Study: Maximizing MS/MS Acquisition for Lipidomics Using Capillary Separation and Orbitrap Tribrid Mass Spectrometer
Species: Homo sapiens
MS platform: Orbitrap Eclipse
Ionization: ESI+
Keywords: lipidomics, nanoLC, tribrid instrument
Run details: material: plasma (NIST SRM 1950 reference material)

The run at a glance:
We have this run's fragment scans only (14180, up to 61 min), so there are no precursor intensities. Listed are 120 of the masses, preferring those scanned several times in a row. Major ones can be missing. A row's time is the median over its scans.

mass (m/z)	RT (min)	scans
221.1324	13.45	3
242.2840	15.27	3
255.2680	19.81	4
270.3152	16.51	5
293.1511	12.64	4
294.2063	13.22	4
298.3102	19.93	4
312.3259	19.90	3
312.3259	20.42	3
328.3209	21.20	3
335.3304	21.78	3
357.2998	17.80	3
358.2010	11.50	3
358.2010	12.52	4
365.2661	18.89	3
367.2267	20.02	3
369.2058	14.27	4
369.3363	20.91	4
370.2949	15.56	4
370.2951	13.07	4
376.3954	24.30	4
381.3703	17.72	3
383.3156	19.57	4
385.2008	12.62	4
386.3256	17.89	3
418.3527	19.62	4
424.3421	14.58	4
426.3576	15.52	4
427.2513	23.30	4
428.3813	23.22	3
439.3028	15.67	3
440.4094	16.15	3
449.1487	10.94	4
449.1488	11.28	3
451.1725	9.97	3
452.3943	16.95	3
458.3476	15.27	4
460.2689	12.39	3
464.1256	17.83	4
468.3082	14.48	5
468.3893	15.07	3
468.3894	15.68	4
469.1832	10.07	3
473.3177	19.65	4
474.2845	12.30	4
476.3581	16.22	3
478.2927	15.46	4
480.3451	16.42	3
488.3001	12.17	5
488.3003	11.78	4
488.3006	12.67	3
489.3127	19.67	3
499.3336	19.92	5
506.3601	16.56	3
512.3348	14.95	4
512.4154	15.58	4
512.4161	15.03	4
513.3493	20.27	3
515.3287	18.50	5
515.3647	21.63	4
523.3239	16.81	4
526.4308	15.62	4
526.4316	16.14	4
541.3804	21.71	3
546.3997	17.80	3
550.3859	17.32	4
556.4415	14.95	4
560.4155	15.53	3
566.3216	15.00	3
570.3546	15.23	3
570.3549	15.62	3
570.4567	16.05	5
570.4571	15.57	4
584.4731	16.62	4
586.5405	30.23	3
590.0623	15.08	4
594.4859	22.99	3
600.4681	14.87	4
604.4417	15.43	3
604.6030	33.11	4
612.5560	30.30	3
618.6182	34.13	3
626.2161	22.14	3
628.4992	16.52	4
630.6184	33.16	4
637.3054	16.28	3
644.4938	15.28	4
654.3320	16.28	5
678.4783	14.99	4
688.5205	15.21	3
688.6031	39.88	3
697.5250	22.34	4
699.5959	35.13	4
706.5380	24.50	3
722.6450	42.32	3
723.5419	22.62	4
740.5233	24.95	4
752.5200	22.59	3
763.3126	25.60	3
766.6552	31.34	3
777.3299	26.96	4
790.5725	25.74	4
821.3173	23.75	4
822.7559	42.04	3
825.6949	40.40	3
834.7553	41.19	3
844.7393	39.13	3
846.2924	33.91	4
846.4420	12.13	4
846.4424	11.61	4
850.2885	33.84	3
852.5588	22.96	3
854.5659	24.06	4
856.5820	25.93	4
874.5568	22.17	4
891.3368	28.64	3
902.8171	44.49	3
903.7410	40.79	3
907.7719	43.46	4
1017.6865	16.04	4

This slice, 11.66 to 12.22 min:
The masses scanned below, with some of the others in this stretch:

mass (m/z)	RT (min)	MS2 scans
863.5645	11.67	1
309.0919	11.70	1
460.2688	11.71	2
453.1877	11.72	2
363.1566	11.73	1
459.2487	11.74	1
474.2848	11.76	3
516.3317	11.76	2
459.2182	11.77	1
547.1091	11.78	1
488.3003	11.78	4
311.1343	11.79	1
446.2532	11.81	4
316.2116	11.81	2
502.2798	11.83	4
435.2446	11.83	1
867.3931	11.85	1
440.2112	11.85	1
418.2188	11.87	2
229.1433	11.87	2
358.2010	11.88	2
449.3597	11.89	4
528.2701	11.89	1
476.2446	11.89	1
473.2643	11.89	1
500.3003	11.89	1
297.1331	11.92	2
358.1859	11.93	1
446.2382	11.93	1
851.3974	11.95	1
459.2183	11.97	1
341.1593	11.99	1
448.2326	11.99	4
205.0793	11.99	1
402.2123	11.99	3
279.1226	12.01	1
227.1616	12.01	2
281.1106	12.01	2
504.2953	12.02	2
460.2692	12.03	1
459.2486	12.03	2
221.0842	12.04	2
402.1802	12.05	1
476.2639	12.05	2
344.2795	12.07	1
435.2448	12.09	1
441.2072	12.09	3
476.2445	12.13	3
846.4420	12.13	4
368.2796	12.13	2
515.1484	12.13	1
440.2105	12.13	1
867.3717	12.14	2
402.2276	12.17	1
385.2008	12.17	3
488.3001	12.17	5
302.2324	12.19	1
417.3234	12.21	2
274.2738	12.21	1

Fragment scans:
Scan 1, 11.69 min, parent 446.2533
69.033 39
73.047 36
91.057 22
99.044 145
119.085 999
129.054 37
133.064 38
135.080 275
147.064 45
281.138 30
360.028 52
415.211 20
C25H36NO6+; most likely C25H32O6 as [M+NH4]+. No structure assigned.
Candidates for C25H32O6 [M+NH4]+, with the chance of each: Cc1ccc(C2OC(C(O)CO)C3OC(c4ccc(C)c(C)c4)OC(C)C3O2)cc1C 0.13; Cc1ccc(C2OC3COC(c4ccc(C(C)C)cc4)OC3C(C(O)CO)O2)cc1C 0.09; Cc1ccc(C2OCC3OC(c4ccc(C(C)C)cc4)OC(C(O)CO)C3O2)cc1C 0.05; not listed 0.73
Peak formulas, by exact mass: 147.064 = C6H11O4+; 135.080 = C9H11O+; 119.085 = C9H11+; 99.044 = C5H7O2+

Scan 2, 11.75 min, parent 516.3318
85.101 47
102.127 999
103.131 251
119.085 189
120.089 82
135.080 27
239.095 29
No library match. No formula scored well. Small ions: 119.085 C9H11+, 102.127 C6H16N+.

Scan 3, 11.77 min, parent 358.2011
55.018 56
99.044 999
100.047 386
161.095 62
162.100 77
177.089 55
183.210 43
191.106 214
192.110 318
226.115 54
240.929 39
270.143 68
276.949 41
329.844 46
Likely Bisphenol A diglycidyl ether, CC(C)(c1ccc(OCC2CO2)cc1)c1ccc(OCC2CO2)cc1 (C21H24O4, [M+NH4]+). Likely class: Benzene and substituted derivatives.
Candidates for C21H24O4 [M+NH4]+, with the chance of each: Bisphenol A diglycidyl ether, CC(C)(c1ccc(OCC2CO2)cc1)c1ccc(OCC2CO2)cc1 0.71; C=CC(=O)OCCOc1ccc(C(C)(C)c2ccc(OC)cc2)cc1 0.06; not listed 0.23
Peak formulas, by exact mass: 191.106 = C12H15O2+ from *C(C)(C)c1ccc(OCC2CO2)cc1; 161.095 = C11H13O+; 99.044 = C5H7O2+; 55.018 = C3H3O+

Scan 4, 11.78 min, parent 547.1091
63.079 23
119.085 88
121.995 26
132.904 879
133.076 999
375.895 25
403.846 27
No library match. No formula scored well. Small ions: 133.076 C8H9N2+, 119.085 C9H11+.

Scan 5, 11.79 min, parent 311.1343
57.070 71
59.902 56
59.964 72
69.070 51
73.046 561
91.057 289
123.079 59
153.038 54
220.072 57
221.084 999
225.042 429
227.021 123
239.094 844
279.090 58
Likely siloxane background ion.

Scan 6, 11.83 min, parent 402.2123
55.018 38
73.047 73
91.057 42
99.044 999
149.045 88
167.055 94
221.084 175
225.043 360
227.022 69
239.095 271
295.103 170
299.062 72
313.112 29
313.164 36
Likely siloxane background ion.

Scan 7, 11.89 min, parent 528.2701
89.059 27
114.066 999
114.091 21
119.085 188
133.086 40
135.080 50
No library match. Ranked ion formulas (unconfirmed): C28H38N3O7+ 0.37. Small ions: 119.085 C9H11+, 114.066 C4H8N3O+.

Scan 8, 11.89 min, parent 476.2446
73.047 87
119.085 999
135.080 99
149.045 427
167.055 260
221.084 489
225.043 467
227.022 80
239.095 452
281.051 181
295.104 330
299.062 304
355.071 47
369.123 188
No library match. No formula scored well. Small ions: 135.080 C9H11O+, 119.085 C9H11+.

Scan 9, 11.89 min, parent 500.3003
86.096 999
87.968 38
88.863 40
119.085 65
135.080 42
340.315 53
Ion formula probably C29H42NO6+.
Peak formulas, by exact mass: 135.080 = C9H11O+; 119.085 = C9H11+; 86.096 = C5H12N+

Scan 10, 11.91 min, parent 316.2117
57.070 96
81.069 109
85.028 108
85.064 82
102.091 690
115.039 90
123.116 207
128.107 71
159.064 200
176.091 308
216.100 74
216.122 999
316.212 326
Tentatively COC(=O)CCC(=O)OCCN1C(C)(C)CC(O)CC1(C)C or a related isomer (C16H29NO5, [M+H]+).
Candidates for C16H29NO5 [M+H]+, with the chance of each: COC(=O)CCC(=O)OCCN1C(C)(C)CC(O)CC1(C)C 0.37; C=C(CC(=O)OC)OOCCN1C(C)(C)CC(O)CC1(C)C 0.06; COC(=O)CCC(=O)OCCN1C(C)(C)CCC(O)C1(C)C 0.03; not listed 0.54
Peak formulas, by exact mass: 316.212 = C16H30NO5+ precursor; 216.122 = C10H18NO4+; 176.091 = C7H14NO4+; 159.064 = C7H11O4+; 128.107 = C7H14NO+; 123.116 = C9H15+; 115.039 = C5H7O3+; 102.091 = C5H12NO+; 85.064 = C5H9O+; 85.028 = C4H5O2+; 81.069 = C6H9+; 57.070 = C4H9+

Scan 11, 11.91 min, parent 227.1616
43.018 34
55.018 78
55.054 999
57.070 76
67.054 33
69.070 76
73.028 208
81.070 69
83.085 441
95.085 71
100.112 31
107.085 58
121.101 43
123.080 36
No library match. Ranked ion formulas (unconfirmed): C11H24NaO3+ 0.22. Small ions: 57.070 C4H9+.

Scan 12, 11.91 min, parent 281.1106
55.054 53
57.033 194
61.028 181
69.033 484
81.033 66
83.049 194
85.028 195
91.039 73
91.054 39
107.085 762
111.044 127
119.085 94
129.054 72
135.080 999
C13H17N2O5+; most likely C13H16N2O5 as [M+H]+. No structure assigned.
Peak formulas, by exact mass: 135.080 = C9H11O+; 129.054 = C6H9O3+; 119.085 = C9H11+; 111.044 = C6H7O2+; 107.085 = C8H11+; 91.039 = C3H7O3+; 85.028 = C4H5O2+; 83.049 = C5H7O+; 81.033 = C5H5O+; 69.033 = C4H5O+; 61.028 = C2H5O2+; 57.033 = C3H5O+; 55.054 = C4H7+

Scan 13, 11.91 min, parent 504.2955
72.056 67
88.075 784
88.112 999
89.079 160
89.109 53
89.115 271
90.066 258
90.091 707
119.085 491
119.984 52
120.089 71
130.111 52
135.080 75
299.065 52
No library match. No formula scored well. Small ions: 135.080 C9H11O+, 119.085 C9H11+, 90.091 C4H12NO+, 88.112 C5H14N+, 88.075 C4H10NO+, 72.056 C2H6N3+.

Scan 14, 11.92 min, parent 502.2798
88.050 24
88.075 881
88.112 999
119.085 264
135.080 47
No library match. Ranked ion formulas (unconfirmed): C28H40NO7+ 0.76. Under C28H40NO7+: fragment formulas: 135.080 C9H11O+, 119.085 C9H11+.

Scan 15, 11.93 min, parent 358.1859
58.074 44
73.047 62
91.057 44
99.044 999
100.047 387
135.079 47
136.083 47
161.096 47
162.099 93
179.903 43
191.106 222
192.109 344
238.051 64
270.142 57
Ion formula probably C17H28NO7+.
Peak formulas, by exact mass: 191.106 = C12H15O2+; 161.096 = C11H13O+; 135.079 = C9H11O+; 99.044 = C5H7O2+

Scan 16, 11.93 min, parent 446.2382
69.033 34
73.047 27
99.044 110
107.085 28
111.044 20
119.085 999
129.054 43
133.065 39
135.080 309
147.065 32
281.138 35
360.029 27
Ion formula probably C21H36NO9+. This scan alone may not settle the call.
Peak formulas, by exact mass: 135.080 = C9H11O+; 129.054 = C6H9O3+; 119.085 = C9H11+; 99.044 = C5H7O2+

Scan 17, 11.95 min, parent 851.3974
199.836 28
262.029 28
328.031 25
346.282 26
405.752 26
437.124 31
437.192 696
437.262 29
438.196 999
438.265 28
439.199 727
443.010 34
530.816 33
Ion formula probably C48H60NaO12+.
Peak formulas, by exact mass: 438.196 = C33H26O+•; 437.192 = C24H30NaO6+

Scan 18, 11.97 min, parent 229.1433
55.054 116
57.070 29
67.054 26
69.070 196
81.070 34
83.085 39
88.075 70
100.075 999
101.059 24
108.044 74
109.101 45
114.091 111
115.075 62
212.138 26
Ion formula probably C12H21O4+. This spectrum alone may not be enough to confirm it. Some main peaks are unassigned, so the spectrum may be mixed.

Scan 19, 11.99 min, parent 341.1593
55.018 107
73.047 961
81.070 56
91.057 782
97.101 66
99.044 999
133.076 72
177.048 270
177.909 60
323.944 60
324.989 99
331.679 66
Ion formula probably C17H25O7+. Another ion of the same compound would help confirm this. Some main peaks are unassigned, so the spectrum may be mixed.

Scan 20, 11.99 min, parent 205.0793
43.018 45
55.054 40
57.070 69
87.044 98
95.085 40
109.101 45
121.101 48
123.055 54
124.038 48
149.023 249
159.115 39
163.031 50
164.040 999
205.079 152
C11H13N2S+; most likely C11H12N2S as [M+H]+. No structure assigned.
Peak formulas, by exact mass: 205.079 = C11H13N2S+ precursor; 164.040 = C8H8N2S+•; 163.031 = C8H7N2S+ loss of C3H6; 57.070 = C4H9+

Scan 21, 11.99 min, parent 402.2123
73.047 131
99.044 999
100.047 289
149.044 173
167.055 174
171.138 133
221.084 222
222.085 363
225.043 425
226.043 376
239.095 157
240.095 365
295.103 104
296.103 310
Likely siloxane background ion. This scan alone may not settle the call.

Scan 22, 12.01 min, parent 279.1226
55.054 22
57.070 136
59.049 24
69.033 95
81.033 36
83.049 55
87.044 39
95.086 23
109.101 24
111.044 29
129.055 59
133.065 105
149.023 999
C15H19O5+; most likely C15H18O5 as [M+H]+. No structure assigned.
Peak formulas, by exact mass: 149.023 = C8H5O3+; 133.065 = C9H9O+; 129.055 = C6H9O3+; 83.049 = C5H7O+; 69.033 = C4H5O+; 57.070 = C4H9+

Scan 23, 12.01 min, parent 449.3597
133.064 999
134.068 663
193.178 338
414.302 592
Ion formula C26H50NaO4+; adduct and structure open. Another ion of the same compound would help confirm this. Some main peaks are unassigned, so the spectrum may be mixed.

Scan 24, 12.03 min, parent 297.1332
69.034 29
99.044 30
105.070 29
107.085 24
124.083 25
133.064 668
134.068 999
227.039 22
Ion formula C15H21O6+; adduct and structure open. Another ion of the same compound would help confirm this. Some main peaks are unassigned, so the spectrum may be mixed.

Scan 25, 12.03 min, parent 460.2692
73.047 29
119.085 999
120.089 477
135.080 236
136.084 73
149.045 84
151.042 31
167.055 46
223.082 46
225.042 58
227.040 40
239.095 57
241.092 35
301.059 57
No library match. No formula scored well. Small ions: 135.080 C9H11O+, 119.085 C9H11+.

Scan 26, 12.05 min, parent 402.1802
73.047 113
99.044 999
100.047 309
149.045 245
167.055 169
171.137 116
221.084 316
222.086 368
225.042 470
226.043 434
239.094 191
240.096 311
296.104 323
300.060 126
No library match. No formula scored well. Small ions: 171.137 C10H19O2+, 99.044 C5H7O2+.

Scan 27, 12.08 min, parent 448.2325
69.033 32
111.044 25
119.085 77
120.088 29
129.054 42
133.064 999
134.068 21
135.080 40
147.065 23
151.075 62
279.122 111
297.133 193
C24H34NO7+; most likely C24H30O7 as [M+NH4]+. No structure assigned.
Peak formulas, by exact mass: 297.133 = C15H21O6+; 279.122 = C15H19O5+; 151.075 = C9H11O2+; 135.080 = C9H11O+; 133.064 = C9H9O+; 129.054 = C6H9O3+; 119.085 = C9H11+

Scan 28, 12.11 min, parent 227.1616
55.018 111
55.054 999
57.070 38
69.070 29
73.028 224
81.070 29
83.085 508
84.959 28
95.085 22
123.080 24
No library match. Ranked ion formulas (unconfirmed): C11H24NaO3+ 0.18.

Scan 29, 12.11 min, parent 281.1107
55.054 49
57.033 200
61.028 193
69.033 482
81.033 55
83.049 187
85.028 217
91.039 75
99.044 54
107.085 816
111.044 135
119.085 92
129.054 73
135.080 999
C13H17N2O5+; most likely C13H16N2O5 as [M+H]+. No structure assigned.
Peak formulas, by exact mass: 135.080 = C9H11O+; 129.054 = C6H9O3+; 119.085 = C9H11+; 111.044 = C6H7O2+; 107.085 = C8H11+; 99.044 = C5H7O2+; 91.039 = C3H7O3+; 85.028 = C4H5O2+; 83.049 = C5H7O+; 81.033 = C5H5O+; 69.033 = C4H5O+; 61.028 = C2H5O2+; 57.033 = C3H5O+; 55.054 = C4H7+

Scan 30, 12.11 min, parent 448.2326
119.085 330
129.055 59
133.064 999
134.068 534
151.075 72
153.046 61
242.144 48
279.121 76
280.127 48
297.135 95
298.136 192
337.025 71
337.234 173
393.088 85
C24H34NO7+; most likely C24H30O7 as [M+NH4]+. No structure assigned. This scan alone may not settle the call.
Peak formulas, by exact mass: 279.121 = C15H19O5+; 151.075 = C9H11O2+; 133.064 = C9H9O+; 129.055 = C6H9O3+; 119.085 = C9H11+

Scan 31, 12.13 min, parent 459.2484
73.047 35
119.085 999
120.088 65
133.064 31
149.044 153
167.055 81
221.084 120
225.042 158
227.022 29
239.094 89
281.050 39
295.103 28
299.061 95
Probably not a sample metabolite as such: aluminium adduct ion, AlC18H39N3O7Na+.

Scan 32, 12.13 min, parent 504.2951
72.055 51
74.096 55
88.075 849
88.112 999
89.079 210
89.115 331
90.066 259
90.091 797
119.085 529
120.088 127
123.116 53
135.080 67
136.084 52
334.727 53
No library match. No formula scored well. Small ions: 135.080 C9H11O+, 123.116 C9H15+, 119.085 C9H11+, 90.091 C4H12NO+, 88.112 C5H14N+, 88.075 C4H10NO+, 74.096 C4H12N+, 72.055 C2H6N3+.

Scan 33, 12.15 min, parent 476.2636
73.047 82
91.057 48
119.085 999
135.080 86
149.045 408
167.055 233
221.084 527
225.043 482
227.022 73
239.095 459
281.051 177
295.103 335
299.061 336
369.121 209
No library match. No formula scored well. Small ions: 135.080 C9H11O+, 119.085 C9H11+.

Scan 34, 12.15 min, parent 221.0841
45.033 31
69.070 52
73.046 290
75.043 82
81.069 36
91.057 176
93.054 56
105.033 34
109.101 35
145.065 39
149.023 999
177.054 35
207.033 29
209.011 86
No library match. No formula scored well. Small ions: 93.054 C3H9O3+, 75.043 C3H7O2+, 69.070 C5H9+.

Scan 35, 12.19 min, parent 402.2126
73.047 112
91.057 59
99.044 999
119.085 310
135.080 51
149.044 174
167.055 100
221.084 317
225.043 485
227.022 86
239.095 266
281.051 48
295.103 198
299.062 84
Likely siloxane background ion.

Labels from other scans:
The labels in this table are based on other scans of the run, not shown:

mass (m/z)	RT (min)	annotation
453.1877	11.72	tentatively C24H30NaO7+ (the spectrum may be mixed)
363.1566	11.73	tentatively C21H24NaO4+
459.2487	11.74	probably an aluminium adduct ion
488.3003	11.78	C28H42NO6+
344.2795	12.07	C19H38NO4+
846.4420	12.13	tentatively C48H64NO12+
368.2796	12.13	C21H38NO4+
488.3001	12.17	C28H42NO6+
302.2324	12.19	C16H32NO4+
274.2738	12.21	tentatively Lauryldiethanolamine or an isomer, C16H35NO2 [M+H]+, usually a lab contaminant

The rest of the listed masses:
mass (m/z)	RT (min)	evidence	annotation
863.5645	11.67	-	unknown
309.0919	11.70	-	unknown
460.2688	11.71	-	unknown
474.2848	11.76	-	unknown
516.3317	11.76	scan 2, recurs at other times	unknown (perhaps background, or a peak's tail)
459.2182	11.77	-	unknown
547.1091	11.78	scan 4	unknown
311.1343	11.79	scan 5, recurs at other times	probably a siloxane background ion (perhaps background, or a peak's tail)
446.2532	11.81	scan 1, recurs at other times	probably C25H32O6 [M+NH4]+ (perhaps background, or a peak's tail)
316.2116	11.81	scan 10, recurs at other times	tentatively COC(=O)CCC(=O)OCCN1C(C)(C)CC(O)CC1(C)C or an isomer, C16H29NO5 [M+H]+, usually a lab contaminant (perhaps background, or a peak's tail)
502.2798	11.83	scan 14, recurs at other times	unknown (perhaps background, or a peak's tail)
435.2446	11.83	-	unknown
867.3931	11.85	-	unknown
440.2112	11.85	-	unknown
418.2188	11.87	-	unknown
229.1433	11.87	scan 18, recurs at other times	tentatively C12H21O4+ (the spectrum may be mixed) (perhaps background, or a peak's tail)
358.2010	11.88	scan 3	likely Bisphenol A diglycidyl ether, C21H24O4 [M+NH4]+, usually a lab contaminant
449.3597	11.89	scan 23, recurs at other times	probably C26H50NaO4+ (the spectrum may be mixed) (perhaps background, or a peak's tail)
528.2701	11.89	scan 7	unknown
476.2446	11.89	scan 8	unknown
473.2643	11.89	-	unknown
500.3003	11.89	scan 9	tentatively C29H42NO6+
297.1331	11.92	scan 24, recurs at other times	probably C15H21O6+ (the spectrum may be mixed) (perhaps background, or a peak's tail)
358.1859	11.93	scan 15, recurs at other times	tentatively C17H28NO7+ (perhaps background, or a peak's tail)
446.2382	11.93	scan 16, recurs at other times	tentatively C21H36NO9+ (perhaps background, or a peak's tail)
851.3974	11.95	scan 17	tentatively C48H60NaO12+
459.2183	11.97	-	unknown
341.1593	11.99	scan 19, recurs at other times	tentatively C17H25O7+ (the spectrum may be mixed) (perhaps background, or a peak's tail)
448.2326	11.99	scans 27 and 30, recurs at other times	probably C24H30O7 [M+NH4]+ (perhaps background, or a peak's tail)
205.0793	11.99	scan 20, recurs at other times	probably C11H12N2S [M+H]+ (perhaps background, or a peak's tail)
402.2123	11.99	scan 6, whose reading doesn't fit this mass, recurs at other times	unknown (perhaps background, or a peak's tail)
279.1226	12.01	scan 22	probably C15H18O5 [M+H]+
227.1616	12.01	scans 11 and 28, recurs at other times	unknown (perhaps background, or a peak's tail)
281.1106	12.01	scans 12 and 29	probably C13H16N2O5 [M+H]+
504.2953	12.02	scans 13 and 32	unknown
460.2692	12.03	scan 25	unknown
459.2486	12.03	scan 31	probably an aluminium adduct ion
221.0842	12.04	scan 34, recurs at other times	unknown (perhaps background, or a peak's tail)
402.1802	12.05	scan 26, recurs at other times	unknown (perhaps background, or a peak's tail)
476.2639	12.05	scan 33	unknown
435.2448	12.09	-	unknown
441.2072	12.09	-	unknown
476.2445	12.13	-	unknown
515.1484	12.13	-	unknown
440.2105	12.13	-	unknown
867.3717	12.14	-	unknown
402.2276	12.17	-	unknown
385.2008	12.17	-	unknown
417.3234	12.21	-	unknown